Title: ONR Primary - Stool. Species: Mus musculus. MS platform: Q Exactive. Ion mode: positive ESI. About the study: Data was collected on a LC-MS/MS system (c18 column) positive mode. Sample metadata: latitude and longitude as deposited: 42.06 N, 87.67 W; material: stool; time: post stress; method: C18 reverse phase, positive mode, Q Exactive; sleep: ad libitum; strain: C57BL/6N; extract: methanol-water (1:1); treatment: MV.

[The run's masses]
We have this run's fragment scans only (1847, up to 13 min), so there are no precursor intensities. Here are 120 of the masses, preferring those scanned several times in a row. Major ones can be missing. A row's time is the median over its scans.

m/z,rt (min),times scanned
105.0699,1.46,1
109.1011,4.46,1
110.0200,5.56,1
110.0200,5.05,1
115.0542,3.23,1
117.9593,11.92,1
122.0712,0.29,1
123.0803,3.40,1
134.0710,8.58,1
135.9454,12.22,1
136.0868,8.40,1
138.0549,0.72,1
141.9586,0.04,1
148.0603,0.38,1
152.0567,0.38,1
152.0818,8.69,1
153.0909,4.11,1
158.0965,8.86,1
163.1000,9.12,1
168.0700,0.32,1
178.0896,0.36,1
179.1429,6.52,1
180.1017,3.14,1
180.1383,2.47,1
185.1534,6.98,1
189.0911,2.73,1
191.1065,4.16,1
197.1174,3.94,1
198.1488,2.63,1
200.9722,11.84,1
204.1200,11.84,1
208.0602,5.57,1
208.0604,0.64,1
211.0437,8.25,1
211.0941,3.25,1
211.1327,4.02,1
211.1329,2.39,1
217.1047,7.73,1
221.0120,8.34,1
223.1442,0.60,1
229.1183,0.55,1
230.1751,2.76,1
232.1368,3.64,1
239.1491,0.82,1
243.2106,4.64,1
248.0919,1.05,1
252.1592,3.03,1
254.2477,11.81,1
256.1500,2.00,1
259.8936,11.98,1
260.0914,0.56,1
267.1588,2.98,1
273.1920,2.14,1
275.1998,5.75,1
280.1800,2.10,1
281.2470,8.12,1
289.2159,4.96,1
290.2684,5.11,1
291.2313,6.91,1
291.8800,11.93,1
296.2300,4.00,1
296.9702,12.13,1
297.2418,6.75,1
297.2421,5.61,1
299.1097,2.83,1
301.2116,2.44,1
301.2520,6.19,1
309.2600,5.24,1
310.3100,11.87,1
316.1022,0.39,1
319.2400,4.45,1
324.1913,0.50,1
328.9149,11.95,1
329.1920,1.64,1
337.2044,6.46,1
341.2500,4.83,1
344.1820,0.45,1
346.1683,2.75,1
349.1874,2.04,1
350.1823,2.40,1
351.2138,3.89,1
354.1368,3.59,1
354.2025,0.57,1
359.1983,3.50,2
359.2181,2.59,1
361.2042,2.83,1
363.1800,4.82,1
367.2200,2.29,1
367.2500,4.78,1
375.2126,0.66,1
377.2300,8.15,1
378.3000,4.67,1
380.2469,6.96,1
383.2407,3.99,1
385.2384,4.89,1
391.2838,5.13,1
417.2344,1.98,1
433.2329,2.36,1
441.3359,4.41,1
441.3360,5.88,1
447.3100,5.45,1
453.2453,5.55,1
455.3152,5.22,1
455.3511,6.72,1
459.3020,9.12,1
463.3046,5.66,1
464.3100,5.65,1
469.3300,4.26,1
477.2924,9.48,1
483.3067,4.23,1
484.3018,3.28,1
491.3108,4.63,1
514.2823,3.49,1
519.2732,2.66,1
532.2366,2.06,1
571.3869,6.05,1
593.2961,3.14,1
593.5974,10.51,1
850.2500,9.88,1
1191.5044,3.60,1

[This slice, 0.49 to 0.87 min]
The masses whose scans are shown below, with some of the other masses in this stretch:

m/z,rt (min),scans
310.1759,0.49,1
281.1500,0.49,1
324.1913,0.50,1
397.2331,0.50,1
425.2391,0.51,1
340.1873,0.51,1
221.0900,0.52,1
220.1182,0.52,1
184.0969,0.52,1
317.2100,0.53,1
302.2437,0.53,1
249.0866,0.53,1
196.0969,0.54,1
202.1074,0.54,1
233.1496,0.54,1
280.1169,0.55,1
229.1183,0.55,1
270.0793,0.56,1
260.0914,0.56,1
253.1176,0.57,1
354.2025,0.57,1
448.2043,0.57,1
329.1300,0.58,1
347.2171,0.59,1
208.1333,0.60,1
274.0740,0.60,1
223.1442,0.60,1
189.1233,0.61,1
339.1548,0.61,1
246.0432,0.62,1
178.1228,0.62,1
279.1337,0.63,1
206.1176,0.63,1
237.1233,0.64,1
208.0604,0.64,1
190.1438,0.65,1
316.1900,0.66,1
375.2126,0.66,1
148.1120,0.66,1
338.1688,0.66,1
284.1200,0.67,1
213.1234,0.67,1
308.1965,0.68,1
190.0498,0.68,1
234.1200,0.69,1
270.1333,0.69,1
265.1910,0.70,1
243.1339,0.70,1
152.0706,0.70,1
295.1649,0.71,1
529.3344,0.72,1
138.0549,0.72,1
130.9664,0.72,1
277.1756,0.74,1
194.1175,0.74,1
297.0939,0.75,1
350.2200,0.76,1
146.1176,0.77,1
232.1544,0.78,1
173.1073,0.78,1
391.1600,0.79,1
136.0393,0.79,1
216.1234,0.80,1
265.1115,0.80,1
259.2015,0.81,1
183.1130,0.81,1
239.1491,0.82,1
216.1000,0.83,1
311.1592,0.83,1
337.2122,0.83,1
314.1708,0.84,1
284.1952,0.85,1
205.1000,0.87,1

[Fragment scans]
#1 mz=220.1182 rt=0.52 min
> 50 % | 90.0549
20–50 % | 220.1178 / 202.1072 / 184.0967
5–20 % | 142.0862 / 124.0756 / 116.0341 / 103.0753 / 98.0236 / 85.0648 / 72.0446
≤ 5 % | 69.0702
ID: [M+H]+ of pantothenic acid (C9H17NO5); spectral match. CC(C)(CO)C(O)C(=O)NCCC(=O)O. Belongs to Organooxygen compounds.
Peak formulas, by exact mass: 69.0702 C5H9+ (loss of C4H9NO5); 72.0446 C3H6NO+ (loss of C6H12O4); 85.0648 C5H9O+ (loss of C4H9NO4); 90.0549 C3H8NO2+ (loss of C6H10O3); 98.0236 C4H4NO2+; 103.0753 C5H11O2+ (piece *C(O)C(C)(C)CO); 116.0341 C4H6NO3+ (piece *C(=O)NCCC(=O)O); 124.0756 C7H10NO+; 142.0862 C7H12NO2+ (loss of C2H6O3); 184.0967 C9H14NO3+ (loss of 2 H2O); 202.1072 C9H16NO4+ (loss of H2O); 220.1178 C9H18NO5+ (precursor)

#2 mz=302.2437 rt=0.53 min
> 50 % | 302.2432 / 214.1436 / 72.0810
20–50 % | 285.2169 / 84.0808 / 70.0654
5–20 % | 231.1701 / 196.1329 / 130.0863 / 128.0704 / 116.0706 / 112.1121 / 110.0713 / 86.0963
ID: Likely formula C15H31N3O3 ([M+H]+, ion C15H32N3O3+).
Structure candidates for C15H31N3O3 [M+H]+, most likely first: NCCCCNCCCNC(=O)CCCCCCC(=O)O (in silico) 0.17; NCCCNCCCCNC(=O)CCCCCCC(=O)O (in silico) 0.03; something else 0.80
Peak formulas, by exact mass: 70.0654 C4H8N+; 72.0810 C4H10N+; 84.0808 C5H10N+; 86.0963 C5H12N+; 110.0713 C5H8N3+; 112.1121 C7H14N+ (loss of C8H18N2O3); 116.0706 C5H10NO2+ (loss of C10H22N2O); 128.0704 C6H10NO2+ (loss of C9H22N2O); 130.0863 C6H12NO2+ (loss of C9H20N2O); 214.1436 C11H20NO3+ (loss of C4H12N2); 231.1701 C11H23N2O3+ (loss of C4H9N); 285.2169 C15H29N2O3+ (loss of NH3); 302.2432 C15H32N3O3+ (precursor)

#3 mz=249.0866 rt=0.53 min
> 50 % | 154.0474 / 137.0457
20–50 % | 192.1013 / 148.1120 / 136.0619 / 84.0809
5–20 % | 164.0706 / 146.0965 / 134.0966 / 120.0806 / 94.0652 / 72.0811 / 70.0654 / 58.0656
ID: Tentative composition C12H13N2O4+. Another ion of the same compound would help confirm this.

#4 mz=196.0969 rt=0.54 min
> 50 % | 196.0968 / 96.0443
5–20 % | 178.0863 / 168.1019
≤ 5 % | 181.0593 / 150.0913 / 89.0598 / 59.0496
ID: Composition C10H14NO3+; not identified further.
Peak formulas, by exact mass: 59.0496 C3H7O+ (loss of C7H7NO2); 89.0598 C4H9O2+ (loss of C6H5NO); 96.0443 C5H6NO+ (loss of C5H8O2); 150.0913 C9H12NO+ (loss of CH2O2); 168.1019 C9H14NO2+ (loss of CO); 178.0863 C10H12NO2+ (loss of H2O); 196.0968 C10H14NO3+ (precursor)

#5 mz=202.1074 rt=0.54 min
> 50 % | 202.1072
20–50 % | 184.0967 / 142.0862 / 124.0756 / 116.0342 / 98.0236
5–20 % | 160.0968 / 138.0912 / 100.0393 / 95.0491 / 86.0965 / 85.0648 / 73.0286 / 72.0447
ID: Comes out with scan 1, and together they fit one molecule, C9H17NO5, as [M+H]+ there and [M+H-H2O]+ here. The ion is then C9H16NO4+.
Peak formulas, by exact mass: 72.0447 C3H6NO+ (loss of C6H10O3); 73.0286 C3H5O2+ (loss of C6H11NO2); 85.0648 C5H9O+ (loss of C4H7NO3); 86.0965 C5H12N+ (loss of C4H4O4); 95.0491 C6H7O+ (loss of C3H9NO3); 98.0236 C4H4NO2+ (loss of C5H12O2); 100.0393 C4H6NO2+ (loss of C5H10O2); 116.0342 C4H6NO3+ (loss of C5H10O); 124.0756 C7H10NO+ (loss of C2H6O3); 138.0912 C8H12NO+ (loss of CH2O2 + H2O); 142.0862 C7H12NO2+ (loss of C2H4O2); 160.0968 C7H14NO3+ (loss of C2H2O); 184.0967 C9H14NO3+ (loss of H2O); 202.1072 C9H16NO4+ (precursor)

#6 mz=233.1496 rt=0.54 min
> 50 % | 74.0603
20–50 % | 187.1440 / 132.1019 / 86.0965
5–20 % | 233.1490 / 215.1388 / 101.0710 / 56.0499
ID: Composition C10H21N2O4+; not identified further. Likely class: Carboxylic acids and derivatives.
Peak formulas, by exact mass: 56.0499 C3H6N+ (loss of C7H15NO4); 74.0603 C3H8NO+ (loss of C7H13NO3); 86.0965 C5H12N+ (loss of C5H9NO4); 101.0710 C4H9N2O+ (loss of C6H12O3); 132.1019 C6H14NO2+ (loss of C4H7NO2); 187.1440 C9H19N2O2+ (loss of CH2O2); 215.1388 C10H19N2O3+ (loss of H2O); 233.1490 C10H21N2O4+ (precursor)

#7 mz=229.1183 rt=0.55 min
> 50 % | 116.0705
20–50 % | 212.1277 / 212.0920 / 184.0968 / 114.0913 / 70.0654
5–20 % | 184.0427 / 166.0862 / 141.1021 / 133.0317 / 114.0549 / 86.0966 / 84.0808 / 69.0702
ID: Likely formula C10H16N2O4 ([M+H]+, ion C10H17N2O4+). Likely class: Carboxylic acids and derivatives.
Structure candidates for C10H16N2O4 [M+H]+, most likely first: CC(CC(N)=O)C(=O)N1CCCC1C(=O)O 0.33; NC(=O)CCCC(=O)N1CCCC1C(=O)O (in silico) 0.03; something else 0.64
Peak formulas, by exact mass: 69.0702 C5H9+ (loss of C5H8N2O4); 70.0654 C4H8N+ (loss of C6H9NO4); 84.0808 C5H10N+ (loss of C5H7NO4); 86.0966 C5H12N+ (loss of C5H5NO4); 114.0549 C5H8NO2+ (loss of C5H9NO2); 114.0913 C6H12NO+ (loss of C4H5NO3); 116.0705 C5H10NO2+ (loss of C5H7NO2); 141.1021 C7H13N2O+ (loss of C3H4O3); 166.0862 C9H12NO2+ (loss of CH5NO2); 184.0968 C9H14NO3+ (loss of CH3NO); 212.0920 C10H14NO4+ (loss of NH3)

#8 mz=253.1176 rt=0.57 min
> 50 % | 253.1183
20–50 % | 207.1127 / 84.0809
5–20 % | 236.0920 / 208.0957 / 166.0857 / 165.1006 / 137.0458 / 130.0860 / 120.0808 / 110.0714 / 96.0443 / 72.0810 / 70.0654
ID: Tentative composition C12H17N2O4+.
Peak formulas, by exact mass: 70.0654 C4H8N+ (loss of C8H9NO4); 72.0810 C4H10N+ (loss of C8H7NO4); 84.0809 C5H10N+ (loss of C7H7NO4); 96.0443 C5H6NO+ (loss of C7H11NO3); 120.0808 C8H10N+ (loss of C4H7NO4); 130.0860 C6H12NO2+ (loss of C6H5NO2); 166.0857 C9H12NO2+ (loss of C3H5NO2); 207.1127 C11H15N2O2+ (loss of CH2O2); 236.0920 C12H14NO4+ (loss of NH3); 253.1183 C12H17N2O4+ (precursor)

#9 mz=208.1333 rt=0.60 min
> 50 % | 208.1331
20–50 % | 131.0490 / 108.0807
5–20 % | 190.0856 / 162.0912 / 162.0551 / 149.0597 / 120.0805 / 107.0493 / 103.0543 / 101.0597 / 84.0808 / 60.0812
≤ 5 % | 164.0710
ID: Composition C12H18NO2+; not identified further.
Peak formulas, by exact mass: 60.0812 C3H10N+ (loss of C9H8O2); 84.0808 C5H10N+ (loss of C7H8O2); 101.0597 C5H9O2+ (loss of C7H9N); 103.0543 C8H7+ (loss of C4H11NO2); 107.0493 C7H7O+ (loss of C5H11NO); 108.0807 C7H10N+ (loss of C5H8O2); 120.0805 C8H10N+ (loss of C4H8O2); 131.0490 C9H7O+; 149.0597 C9H9O2+ (loss of C3H9N); 162.0912 C10H12NO+ (loss of C2H6O); 164.0710 C9H10NO2+ (loss of C3H8); 208.1331 C12H18NO2+ (precursor)

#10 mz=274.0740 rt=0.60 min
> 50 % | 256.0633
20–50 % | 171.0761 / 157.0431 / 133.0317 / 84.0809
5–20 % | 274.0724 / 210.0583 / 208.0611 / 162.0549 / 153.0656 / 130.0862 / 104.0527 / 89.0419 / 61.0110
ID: Likely formula C11H15NO5S ([M+H]+, ion C11H16NO5S+). Likely class: Carboxylic acids and derivatives.
Structure candidates for C11H15NO5S [M+H]+, most likely first: CSCCC(NC(=O)c1ccc(CO)o1)C(=O)O (in silico) 0.16; something else 0.84
Peak formulas, by exact mass: 61.0110 C2H5S+; 84.0809 C5H10N+ (loss of C6H6O5S); 89.0419 C4H9S+ (loss of C7H7NO5); 104.0527 C4H10NS+ (loss of C7H6O5); 130.0862 C6H12NO2+ (loss of C5H4O3S); 133.0317 C5H9O2S+ (loss of C6H7NO3); 162.0549 C9H8NO2+; 208.0611 C10H10NO4+; 210.0583 C10H12NO2S+ (loss of CH2O2 + H2O); 256.0633 C11H14NO4S+ (loss of H2O); 274.0724 C11H16NO5S+ (precursor)

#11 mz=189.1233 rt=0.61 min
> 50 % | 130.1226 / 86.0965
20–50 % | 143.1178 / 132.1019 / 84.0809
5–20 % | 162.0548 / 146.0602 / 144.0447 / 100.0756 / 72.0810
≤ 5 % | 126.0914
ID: Composition C8H17N2O3+; not identified further. Likely class: Carboxylic acids and derivatives.
Peak formulas, by exact mass: 72.0810 C4H10N+ (loss of C4H7NO3); 84.0809 C5H10N+ (loss of C3H7NO3); 86.0965 C5H12N+ (loss of C3H5NO3); 100.0756 C5H10NO+ (loss of C3H7NO2); 126.0914 C7H12NO+ (loss of CH5NO2); 130.1226 C7H16NO+ (loss of CHNO2); 132.1019 C6H14NO2+ (loss of C2H3NO); 143.1178 C7H15N2O+ (loss of CH2O2)

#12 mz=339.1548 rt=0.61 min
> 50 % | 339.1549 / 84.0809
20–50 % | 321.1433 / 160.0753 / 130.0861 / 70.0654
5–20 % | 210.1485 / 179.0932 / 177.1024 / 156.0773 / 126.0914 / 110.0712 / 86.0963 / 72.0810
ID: Likely formula C16H22N2O6 ([M+H]+, ion C16H23N2O6+).
Peak formulas, by exact mass: 70.0654 C4H8N+; 72.0810 C4H10N+; 84.0809 C5H10N+; 86.0963 C5H12N+; 126.0914 C7H12NO+; 130.0861 C6H12NO2+; 160.0753 C10H10NO+ (loss of C6H13NO5); 177.1024 C10H13N2O+ (loss of C6H10O5); 210.1485 C12H20NO2+ (loss of C4H3NO4); 321.1433 C16H21N2O5+ (loss of H2O); 339.1549 C16H23N2O6+ (precursor)

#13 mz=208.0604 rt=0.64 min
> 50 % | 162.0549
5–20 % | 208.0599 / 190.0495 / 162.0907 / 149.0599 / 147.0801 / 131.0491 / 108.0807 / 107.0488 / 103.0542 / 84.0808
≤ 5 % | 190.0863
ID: Likely formula C10H9NO4 ([M+H]+, ion C10H10NO4+).
Peak formulas, by exact mass: 103.0542 C8H7+ (loss of C2H3NO4); 107.0488 C7H7O+ (loss of C3H3NO3); 108.0807 C7H10N+ (loss of C3O4); 131.0491 C9H7O+ (loss of CH3NO3); 149.0599 C9H9O2+ (loss of CHNO2); 162.0549 C9H8NO2+ (loss of CH2O2); 190.0495 C10H8NO3+ (loss of H2O); 208.0599 C10H10NO4+ (precursor)

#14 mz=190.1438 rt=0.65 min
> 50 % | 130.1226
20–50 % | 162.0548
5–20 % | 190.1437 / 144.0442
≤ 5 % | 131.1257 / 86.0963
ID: Likely formula C9H19NO3 ([M+H]+, ion C9H20NO3+). Likely class: Carboxylic acids and derivatives.
Structure candidates for C9H19NO3 [M+H]+, most likely first: CCC(C)C(NC(C)CO)C(=O)O 0.14; CC(C)CC(NC(C)CO)C(=O)O 0.11; methyl (2R)-2-(3-hydroxypropylamino)-3-methylbutanoate, COC(=O)C(NCCCO)C(C)C 0.03; something else 0.72
Peak formulas, by exact mass: 86.0963 C5H12N+ (loss of C4H8O3); 130.1226 C7H16NO+ (loss of C2H4O2); 190.1437 C9H20NO3+ (precursor)

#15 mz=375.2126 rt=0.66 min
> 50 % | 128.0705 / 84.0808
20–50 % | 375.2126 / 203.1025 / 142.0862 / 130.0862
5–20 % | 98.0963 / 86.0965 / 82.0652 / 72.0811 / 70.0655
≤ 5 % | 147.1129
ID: Formula C17H30N2O7 ([M+H]+), rings plus double bonds: 4. No structure assigned.
Peak formulas, by exact mass: 70.0655 C4H8N+; 72.0811 C4H10N+; 82.0652 C5H8N+; 84.0808 C5H10N+; 86.0965 C5H12N+; 98.0963 C6H12N+; 128.0705 C6H10NO2+; 130.0862 C6H12NO2+; 142.0862 C7H12NO2+; 147.1129 C6H15N2O2+; 203.1025 C8H15N2O4+ (loss of C9H16O3); 375.2126 C17H31N2O7+ (precursor)

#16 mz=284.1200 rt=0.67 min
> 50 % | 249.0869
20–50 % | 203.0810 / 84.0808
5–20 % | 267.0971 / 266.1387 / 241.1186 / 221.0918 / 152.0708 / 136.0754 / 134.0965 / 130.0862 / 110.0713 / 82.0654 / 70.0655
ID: Likely calcium adduct ion: CaC9H26NO4S+.

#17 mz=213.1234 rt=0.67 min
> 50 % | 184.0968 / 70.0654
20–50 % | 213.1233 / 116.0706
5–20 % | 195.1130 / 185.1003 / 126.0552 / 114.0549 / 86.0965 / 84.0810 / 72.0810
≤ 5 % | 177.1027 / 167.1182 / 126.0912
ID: Composition C10H17N2O3+; not identified further. Likely class: Carboxylic acids and derivatives.
Peak formulas, by exact mass: 70.0654 C4H8N+ (loss of C6H9NO3); 72.0810 C4H10N+ (loss of C6H7NO3); 84.0810 C5H10N+ (loss of C5H7NO3); 86.0965 C5H12N+ (loss of C5H5NO3); 114.0549 C5H8NO2+ (loss of C5H9NO); 116.0706 C5H10NO2+ (loss of C5H7NO); 126.0552 C6H8NO2+ (loss of C4H9NO); 126.0912 C7H12NO+ (loss of C3H5NO2); 167.1182 C9H15N2O+ (loss of CH2O2); 177.1027 C10H13N2O+ (loss of 2 H2O); 184.0968 C9H14NO3+ (loss of CH3N); 195.1130 C10H15N2O2+ (loss of H2O); 213.1233 C10H17N2O3+ (precursor)

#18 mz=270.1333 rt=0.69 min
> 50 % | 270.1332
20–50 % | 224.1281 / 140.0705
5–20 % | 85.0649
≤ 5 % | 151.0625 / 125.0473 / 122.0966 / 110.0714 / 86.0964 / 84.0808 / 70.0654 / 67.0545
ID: Likely formula C13H19NO5 ([M+H]+, ion C13H20NO5+).
Peak formulas, by exact mass: 67.0545 C5H7+; 70.0654 C4H8N+; 84.0808 C5H10N+ (loss of C8H10O5); 85.0649 C5H9O+ (loss of C8H11NO4); 86.0964 C5H12N+ (loss of C8H8O5); 122.0966 C8H12N+ (loss of C5H8O5); 140.0705 C7H10NO2+ (loss of C6H10O3); 224.1281 C12H18NO3+ (loss of CH2O2); 270.1332 C13H20NO5+ (precursor)

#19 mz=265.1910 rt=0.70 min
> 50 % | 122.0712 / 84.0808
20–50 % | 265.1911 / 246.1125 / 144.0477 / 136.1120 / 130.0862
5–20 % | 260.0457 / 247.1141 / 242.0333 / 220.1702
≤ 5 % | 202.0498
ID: Composition C15H25N2O2+; not identified further.

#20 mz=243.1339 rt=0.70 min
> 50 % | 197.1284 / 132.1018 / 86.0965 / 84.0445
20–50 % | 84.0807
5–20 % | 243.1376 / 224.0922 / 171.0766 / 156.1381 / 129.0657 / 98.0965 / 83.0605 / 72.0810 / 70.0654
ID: Composition C11H19N2O4+; not identified further. Likely class: Carboxylic acids and derivatives.
Peak formulas, by exact mass: 70.0654 C4H8N+ (loss of C7H11NO4); 72.0810 C4H10N+ (loss of C7H9NO4); 83.0605 C4H7N2+ (loss of C7H12O4); 84.0445 C4H6NO+ (loss of C7H13NO3); 84.0807 C5H10N+ (loss of C6H9NO4); 86.0965 C5H12N+ (loss of C6H7NO4); 98.0965 C6H12N+ (loss of C5H7NO4); 129.0657 C5H9N2O2+ (loss of C6H10O2); 132.1018 C6H14NO2+ (loss of C5H5NO2); 156.1381 C9H18NO+ (loss of C2HNO3); 171.0766 C7H11N2O3+ (loss of C4H8O); 197.1284 C10H17N2O2+ (loss of CH2O2)

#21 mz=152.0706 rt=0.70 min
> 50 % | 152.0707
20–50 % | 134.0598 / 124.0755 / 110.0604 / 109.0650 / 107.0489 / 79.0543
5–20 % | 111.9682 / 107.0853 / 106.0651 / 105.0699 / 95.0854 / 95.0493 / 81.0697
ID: Composition C8H10NO2+; not identified further.
Peak formulas, by exact mass: 79.0543 C6H7+ (loss of C2H3NO2); 81.0697 C6H9+ (loss of C2HNO2); 95.0493 C6H7O+ (loss of C2H3NO); 106.0651 C7H8N+ (loss of CH2O2); 107.0489 C7H7O+ (loss of CH3NO); 109.0650 C7H9O+ (loss of HNCO); 110.0604 C6H8NO+ (loss of C2H2O); 124.0755 C7H10NO+ (loss of CO); 134.0598 C8H8NO+ (loss of H2O); 152.0707 C8H10NO2+ (precursor)

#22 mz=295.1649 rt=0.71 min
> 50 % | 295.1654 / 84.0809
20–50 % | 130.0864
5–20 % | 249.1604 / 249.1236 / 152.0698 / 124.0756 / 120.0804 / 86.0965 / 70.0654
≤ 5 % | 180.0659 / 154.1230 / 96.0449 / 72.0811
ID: Likely formula C15H22N2O4 ([M+H]+, ion C15H23N2O4+). Likely class: Carboxylic acids and derivatives.
Structure candidates for C15H22N2O4 [M+H]+, most likely first: NCCCCC(NC(Cc1ccccc1)C(=O)O)C(=O)O 0.50; CC(O)C(C)C(N)C(=O)NC(Cc1ccccc1)C(=O)O 0.06; something else 0.44
Peak formulas, by exact mass: 70.0654 C4H8N+; 72.0811 C4H10N+; 84.0809 C5H10N+; 86.0965 C5H12N+; 96.0449 C5H6NO+ (loss of C10H17NO3); 120.0804 C8H10N+ (loss of C7H13NO4); 124.0756 C7H10NO+ (loss of C8H13NO3); 130.0864 C6H12NO2+ (loss of C9H11NO2); 152.0698 C8H10NO2+ (loss of C7H13NO2); 154.1230 C9H16NO+ (loss of C6H7NO3); 180.0659 C9H10NO3+ (loss of C6H13NO); 249.1236 C13H17N2O3+ (loss of C2H6O); 249.1604 C14H21N2O2+ (loss of CH2O2); 295.1654 C15H23N2O4+ (precursor)

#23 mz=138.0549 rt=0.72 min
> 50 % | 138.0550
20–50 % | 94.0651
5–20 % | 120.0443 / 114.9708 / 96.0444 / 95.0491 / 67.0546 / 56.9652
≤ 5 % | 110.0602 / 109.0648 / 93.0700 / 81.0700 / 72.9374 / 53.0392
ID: Composition C7H8NO2+; not identified further.
Peak formulas, by exact mass: 53.0392 C4H5+ (loss of C3H3NO2); 67.0546 C5H7+ (loss of C2HNO2); 94.0651 C6H8N+ (loss of CO2); 95.0491 C6H7O+ (loss of HNCO); 96.0444 C5H6NO+ (loss of C2H2O); 110.0602 C6H8NO+ (loss of CO); 120.0443 C7H6NO+ (loss of H2O); 138.0550 C7H8NO2+ (precursor)

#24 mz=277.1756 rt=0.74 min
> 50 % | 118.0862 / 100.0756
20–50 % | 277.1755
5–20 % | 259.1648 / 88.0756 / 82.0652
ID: Likely formula C12H24N2O5 ([M+H]+, ion C12H25N2O5+). Likely class: Carboxylic acids and derivatives.
Peak formulas, by exact mass: 82.0652 C5H8N+ (loss of C7H17NO5); 88.0756 C4H10NO+ (loss of C8H15NO4); 100.0756 C5H10NO+ (loss of C7H15NO4); 118.0862 C5H12NO2+ (loss of C7H13NO3); 259.1648 C12H23N2O4+ (loss of H2O); 277.1755 C12H25N2O5+ (precursor)

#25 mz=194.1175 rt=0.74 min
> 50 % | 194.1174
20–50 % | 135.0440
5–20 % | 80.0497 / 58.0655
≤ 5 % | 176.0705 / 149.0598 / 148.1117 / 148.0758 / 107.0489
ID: Composition C11H16NO2+; not identified further.
Peak formulas, by exact mass: 58.0655 C3H8N+ (loss of C8H8O2); 80.0497 C5H6N+ (loss of C6H10O2); 107.0489 C7H7O+ (loss of C4H9NO); 135.0440 C8H7O2+ (loss of C3H9N); 148.0758 C9H10NO+ (loss of C2H6O); 148.1117 C10H14N+ (loss of CH2O2); 149.0598 C9H9O2+ (loss of C2H7N); 194.1174 C11H16NO2+ (precursor)

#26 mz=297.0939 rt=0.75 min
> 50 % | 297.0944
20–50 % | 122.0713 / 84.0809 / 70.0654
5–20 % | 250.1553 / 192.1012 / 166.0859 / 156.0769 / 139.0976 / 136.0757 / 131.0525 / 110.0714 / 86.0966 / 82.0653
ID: By mass alone: 156.0769 C6H10N3O2+, 139.0976 C6H11N4+, 136.0757 C8H10NO+, 122.0713 C6H8N3+, 110.0714 C5H8N3+, 86.0966 C5H12N+, 84.0809 C5H10N+, 82.0653 C5H8N+, 70.0654 C4H8N+. Candidate ion formulas, none certain: C10H13N6O5+, score 0.42.

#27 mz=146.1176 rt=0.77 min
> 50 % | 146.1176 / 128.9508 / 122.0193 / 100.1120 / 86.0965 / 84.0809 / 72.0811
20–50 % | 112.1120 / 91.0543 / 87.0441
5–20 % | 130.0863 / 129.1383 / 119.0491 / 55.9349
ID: Composition C7H16NO2+; not identified further. Likely class: Carboxylic acids and derivatives.
Peak formulas, by exact mass: 72.0811 C4H10N+ (loss of C3H6O2); 84.0809 C5H10N+ (loss of C2H6O2); 86.0965 C5H12N+ (loss of C2H4O2); 87.0441 C4H7O2+ (loss of C3H9N); 100.1120 C6H14N+ (loss of CH2O2); 130.0863 C6H12NO2+ (loss of CH4); 146.1176 C7H16NO2+ (precursor)

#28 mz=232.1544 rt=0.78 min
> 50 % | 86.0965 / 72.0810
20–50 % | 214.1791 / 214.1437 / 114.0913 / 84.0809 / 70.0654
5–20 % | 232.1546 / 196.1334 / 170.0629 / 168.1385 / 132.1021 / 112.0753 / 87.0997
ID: Composition C11H22NO4+; not identified further. Likely class: Carboxylic acids and derivatives.
Peak formulas, by exact mass: 70.0654 C4H8N+ (loss of C7H14O4); 72.0810 C4H10N+ (loss of C7H12O4); 84.0809 C5H10N+ (loss of C6H12O4); 86.0965 C5H12N+ (loss of C6H10O4); 112.0753 C6H10NO+ (loss of C5H12O3); 114.0913 C6H12NO+ (loss of C5H10O3); 132.1021 C6H14NO2+ (loss of C5H8O2); 168.1385 C10H18NO+ (loss of CH2O2 + H2O); 196.1334 C11H18NO2+ (loss of 2 H2O); 214.1437 C11H20NO3+ (loss of H2O); 232.1546 C11H22NO4+ (precursor)

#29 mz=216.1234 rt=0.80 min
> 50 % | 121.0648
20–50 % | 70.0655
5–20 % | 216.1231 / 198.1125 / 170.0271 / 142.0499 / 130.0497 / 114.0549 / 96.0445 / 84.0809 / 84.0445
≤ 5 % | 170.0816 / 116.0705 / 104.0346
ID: Likely formula C10H17NO4 ([M+H]+, ion C10H18NO4+).
Peak formulas, by exact mass: 70.0655 C4H8N+ (loss of C6H10O4); 84.0445 C4H6NO+ (loss of C6H12O3); 84.0809 C5H10N+ (loss of C5H8O4); 96.0445 C5H6NO+ (loss of C5H12O3); 104.0346 C3H6NO3+ (loss of C7H12O); 114.0549 C5H8NO2+ (loss of C5H10O2); 116.0705 C5H10NO2+ (loss of C5H8O2); 121.0648 C8H9O+; 130.0497 C5H8NO3+ (loss of C5H10O); 142.0499 C6H8NO3+ (loss of C4H10O); 170.0816 C8H12NO3+ (loss of C2H6O); 198.1125 C10H16NO3+ (loss of H2O); 216.1231 C10H18NO4+ (precursor)

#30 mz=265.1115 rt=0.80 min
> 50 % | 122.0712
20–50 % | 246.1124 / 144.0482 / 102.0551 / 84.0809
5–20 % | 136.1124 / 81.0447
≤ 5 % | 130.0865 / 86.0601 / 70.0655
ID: Composition C12H17N4OS+; not identified further. Likely class: Diazines.
Peak formulas, by exact mass: 70.0655 C4H8N+ (loss of C8H9N3OS); 81.0447 C4H5N2+ (loss of C8H12N2OS); 84.0809 C5H10N+ (loss of C7H7N3OS); 86.0601 C4H8NO+ (loss of C8H9N3S); 122.0712 C6H8N3+ (loss of C6H9NOS); 136.1124 C9H14N+ (loss of C3H3N3OS); 144.0482 C6H10NOS+ (loss of C6H7N3)

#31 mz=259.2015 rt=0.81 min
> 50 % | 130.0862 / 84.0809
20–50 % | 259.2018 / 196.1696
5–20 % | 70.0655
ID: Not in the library, but it fragments like Lys-C8:0 (CCCCCCCC(=O)NC(CCCCN)C(=O)O) offset by -14.0157 = -CH2. 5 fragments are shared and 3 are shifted. So [M+H]+ of C13H26N2O3. Suggests one CH2 fewer (demethylated form or lower homolog). Treat the relationship as a lead only.
Peak formulas, by exact mass: 70.0655 C4H8N+ (loss of C9H19NO3); 84.0809 C5H10N+ (loss of C8H17NO3); 130.0862 C6H12NO2+ (loss of C7H15NO); 196.1696 C12H22NO+ (loss of CH5NO2); 259.2018 C13H27N2O3+ (precursor)

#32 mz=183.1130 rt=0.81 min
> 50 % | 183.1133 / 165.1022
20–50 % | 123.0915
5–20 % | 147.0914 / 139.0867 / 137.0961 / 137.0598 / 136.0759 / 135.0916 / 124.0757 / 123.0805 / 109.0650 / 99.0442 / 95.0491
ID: Composition C9H15N2O2+; not identified further.
Peak formulas, by exact mass: 95.0491 C6H7O+ (loss of C3H8N2O); 99.0442 C5H7O2+ (loss of C4H8N2); 109.0650 C7H9O+ (loss of C2H6N2O); 123.0805 C8H11O+ (loss of CH4N2O); 123.0915 C7H11N2+ (loss of C2H4O2); 124.0757 C7H10NO+ (loss of C2H5NO); 135.0916 C8H11N2+ (loss of CH4O2); 136.0759 C8H10NO+ (loss of CH5NO); 137.0598 C8H9O2+ (loss of CH6N2); 139.0867 C7H11N2O+ (loss of C2H4O); 147.0914 C9H11N2+ (loss of 2 H2O); 165.1022 C9H13N2O+ (loss of H2O); 183.1133 C9H15N2O2+ (precursor)

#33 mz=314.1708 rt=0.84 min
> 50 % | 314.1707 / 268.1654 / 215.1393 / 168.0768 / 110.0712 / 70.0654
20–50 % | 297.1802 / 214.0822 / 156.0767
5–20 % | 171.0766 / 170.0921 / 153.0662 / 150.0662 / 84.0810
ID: Likely formula C14H23N3O5 ([M+H]+, ion C14H24N3O5+). Likely class: Carboxylic acids and derivatives.
Peak formulas, by exact mass: 70.0654 C4H8N+; 84.0810 C5H10N+; 110.0712 C5H8N3+; 150.0662 C7H8N3O+ (loss of C7H16O4); 153.0662 C7H9N2O2+ (loss of C7H15NO3); 156.0767 C6H10N3O2+ (loss of C8H14O3); 168.0768 C7H10N3O2+ (loss of C7H14O3); 170.0921 C7H12N3O2+ (loss of C7H12O3); 171.0766 C7H11N2O3+ (loss of C7H13NO2); 214.0822 C8H12N3O4+ (loss of C6H12O); 215.1393 C10H19N2O3+ (loss of C4H5NO2); 268.1654 C13H22N3O3+ (loss of CH2O2); 314.1707 C14H24N3O5+ (precursor)

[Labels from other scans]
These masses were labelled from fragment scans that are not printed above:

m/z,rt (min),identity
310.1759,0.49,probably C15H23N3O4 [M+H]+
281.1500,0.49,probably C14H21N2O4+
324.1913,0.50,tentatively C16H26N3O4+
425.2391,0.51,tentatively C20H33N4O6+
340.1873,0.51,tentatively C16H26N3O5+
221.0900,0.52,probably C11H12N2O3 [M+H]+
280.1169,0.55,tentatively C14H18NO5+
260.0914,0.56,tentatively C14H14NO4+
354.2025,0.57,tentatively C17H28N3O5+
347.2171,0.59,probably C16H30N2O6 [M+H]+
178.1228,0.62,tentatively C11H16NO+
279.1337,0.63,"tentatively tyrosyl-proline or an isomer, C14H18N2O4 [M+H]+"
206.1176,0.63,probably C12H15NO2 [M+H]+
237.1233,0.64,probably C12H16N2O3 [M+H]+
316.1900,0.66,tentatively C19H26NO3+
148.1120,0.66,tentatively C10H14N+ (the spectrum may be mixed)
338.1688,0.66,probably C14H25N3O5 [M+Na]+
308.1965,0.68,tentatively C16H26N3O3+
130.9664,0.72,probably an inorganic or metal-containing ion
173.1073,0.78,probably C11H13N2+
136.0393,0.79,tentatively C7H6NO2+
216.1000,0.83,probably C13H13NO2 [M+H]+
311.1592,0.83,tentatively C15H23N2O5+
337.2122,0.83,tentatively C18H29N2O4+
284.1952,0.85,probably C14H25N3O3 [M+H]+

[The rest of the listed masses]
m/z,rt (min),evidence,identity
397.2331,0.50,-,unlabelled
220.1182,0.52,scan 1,"putatively pantothenic acid, C9H17NO5 [M+H]+"
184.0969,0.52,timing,probably [M+H-2H2O]+ of the molecule that gives 220.1182 (putatively pantothenic acid)
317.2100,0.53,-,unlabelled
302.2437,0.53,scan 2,probably C15H31N3O3 [M+H]+
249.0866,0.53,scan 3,tentatively C12H13N2O4+
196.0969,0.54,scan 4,C10H14NO3+
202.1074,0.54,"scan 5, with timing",probably [M+H-H2O]+ of the molecule that gives 220.1182 (putatively pantothenic acid)
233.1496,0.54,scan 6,C10H21N2O4+
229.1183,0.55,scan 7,probably C10H16N2O4 [M+H]+
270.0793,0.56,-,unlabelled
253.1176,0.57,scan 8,tentatively C12H17N2O4+
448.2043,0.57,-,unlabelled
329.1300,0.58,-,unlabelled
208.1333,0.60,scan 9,C12H18NO2+
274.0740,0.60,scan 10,probably C11H15NO5S [M+H]+
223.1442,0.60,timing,probably [M+NH4]+ of the molecule that gives 206.1176 (C12H15NO2)
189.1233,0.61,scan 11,C8H17N2O3+
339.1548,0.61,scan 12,probably C16H22N2O6 [M+H]+
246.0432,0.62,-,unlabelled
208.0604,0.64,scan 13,probably C10H9NO4 [M+H]+
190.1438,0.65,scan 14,probably C9H19NO3 [M+H]+
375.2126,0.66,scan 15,probably C17H30N2O7 [M+H]+
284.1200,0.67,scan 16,probably a calcium adduct ion
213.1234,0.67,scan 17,C10H17N2O3+
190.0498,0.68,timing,probably [M+H-H2O]+ of the molecule that gives 208.0604 (C10H9NO4)
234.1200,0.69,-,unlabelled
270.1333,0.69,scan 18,probably C13H19NO5 [M+H]+
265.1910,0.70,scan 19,probably C15H25N2O2+
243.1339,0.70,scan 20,C11H19N2O4+
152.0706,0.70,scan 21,C8H10NO2+
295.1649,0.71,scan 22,probably C15H22N2O4 [M+H]+
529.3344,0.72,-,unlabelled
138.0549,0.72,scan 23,C7H8NO2+
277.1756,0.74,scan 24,probably C12H24N2O5 [M+H]+
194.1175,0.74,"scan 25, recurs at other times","C11H16NO2+ (perhaps background, or a peak's tail)"
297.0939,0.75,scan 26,unlabelled
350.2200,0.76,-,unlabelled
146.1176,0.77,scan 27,C7H16NO2+
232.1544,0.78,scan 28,C11H22NO4+
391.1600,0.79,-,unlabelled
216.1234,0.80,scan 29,probably C10H17NO4 [M+H]+
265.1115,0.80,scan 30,C12H17N4OS+
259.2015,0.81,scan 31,probably C13H26N2O3 [M+H]+
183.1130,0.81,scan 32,C9H15N2O2+
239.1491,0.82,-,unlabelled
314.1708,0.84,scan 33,probably C14H23N3O5 [M+H]+
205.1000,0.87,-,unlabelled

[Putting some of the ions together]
- At 0.52 min, 3 masses probably come from one molecule, putatively pantothenic acid (C9H17NO5): 220.1182 [M+H]+, 202.1074 [M+H-H2O]+ and 184.0969 [M+H-2H2O]+.
- At 0.63 min, 2 masses probably come from one molecule, C12H15NO2: 206.1176 [M+H]+ and 223.1442 [M+NH4]+.
- At 0.64 min, 2 masses probably come from one molecule, C10H9NO4: 208.0604 [M+H]+ and 190.0498 [M+H-H2O]+.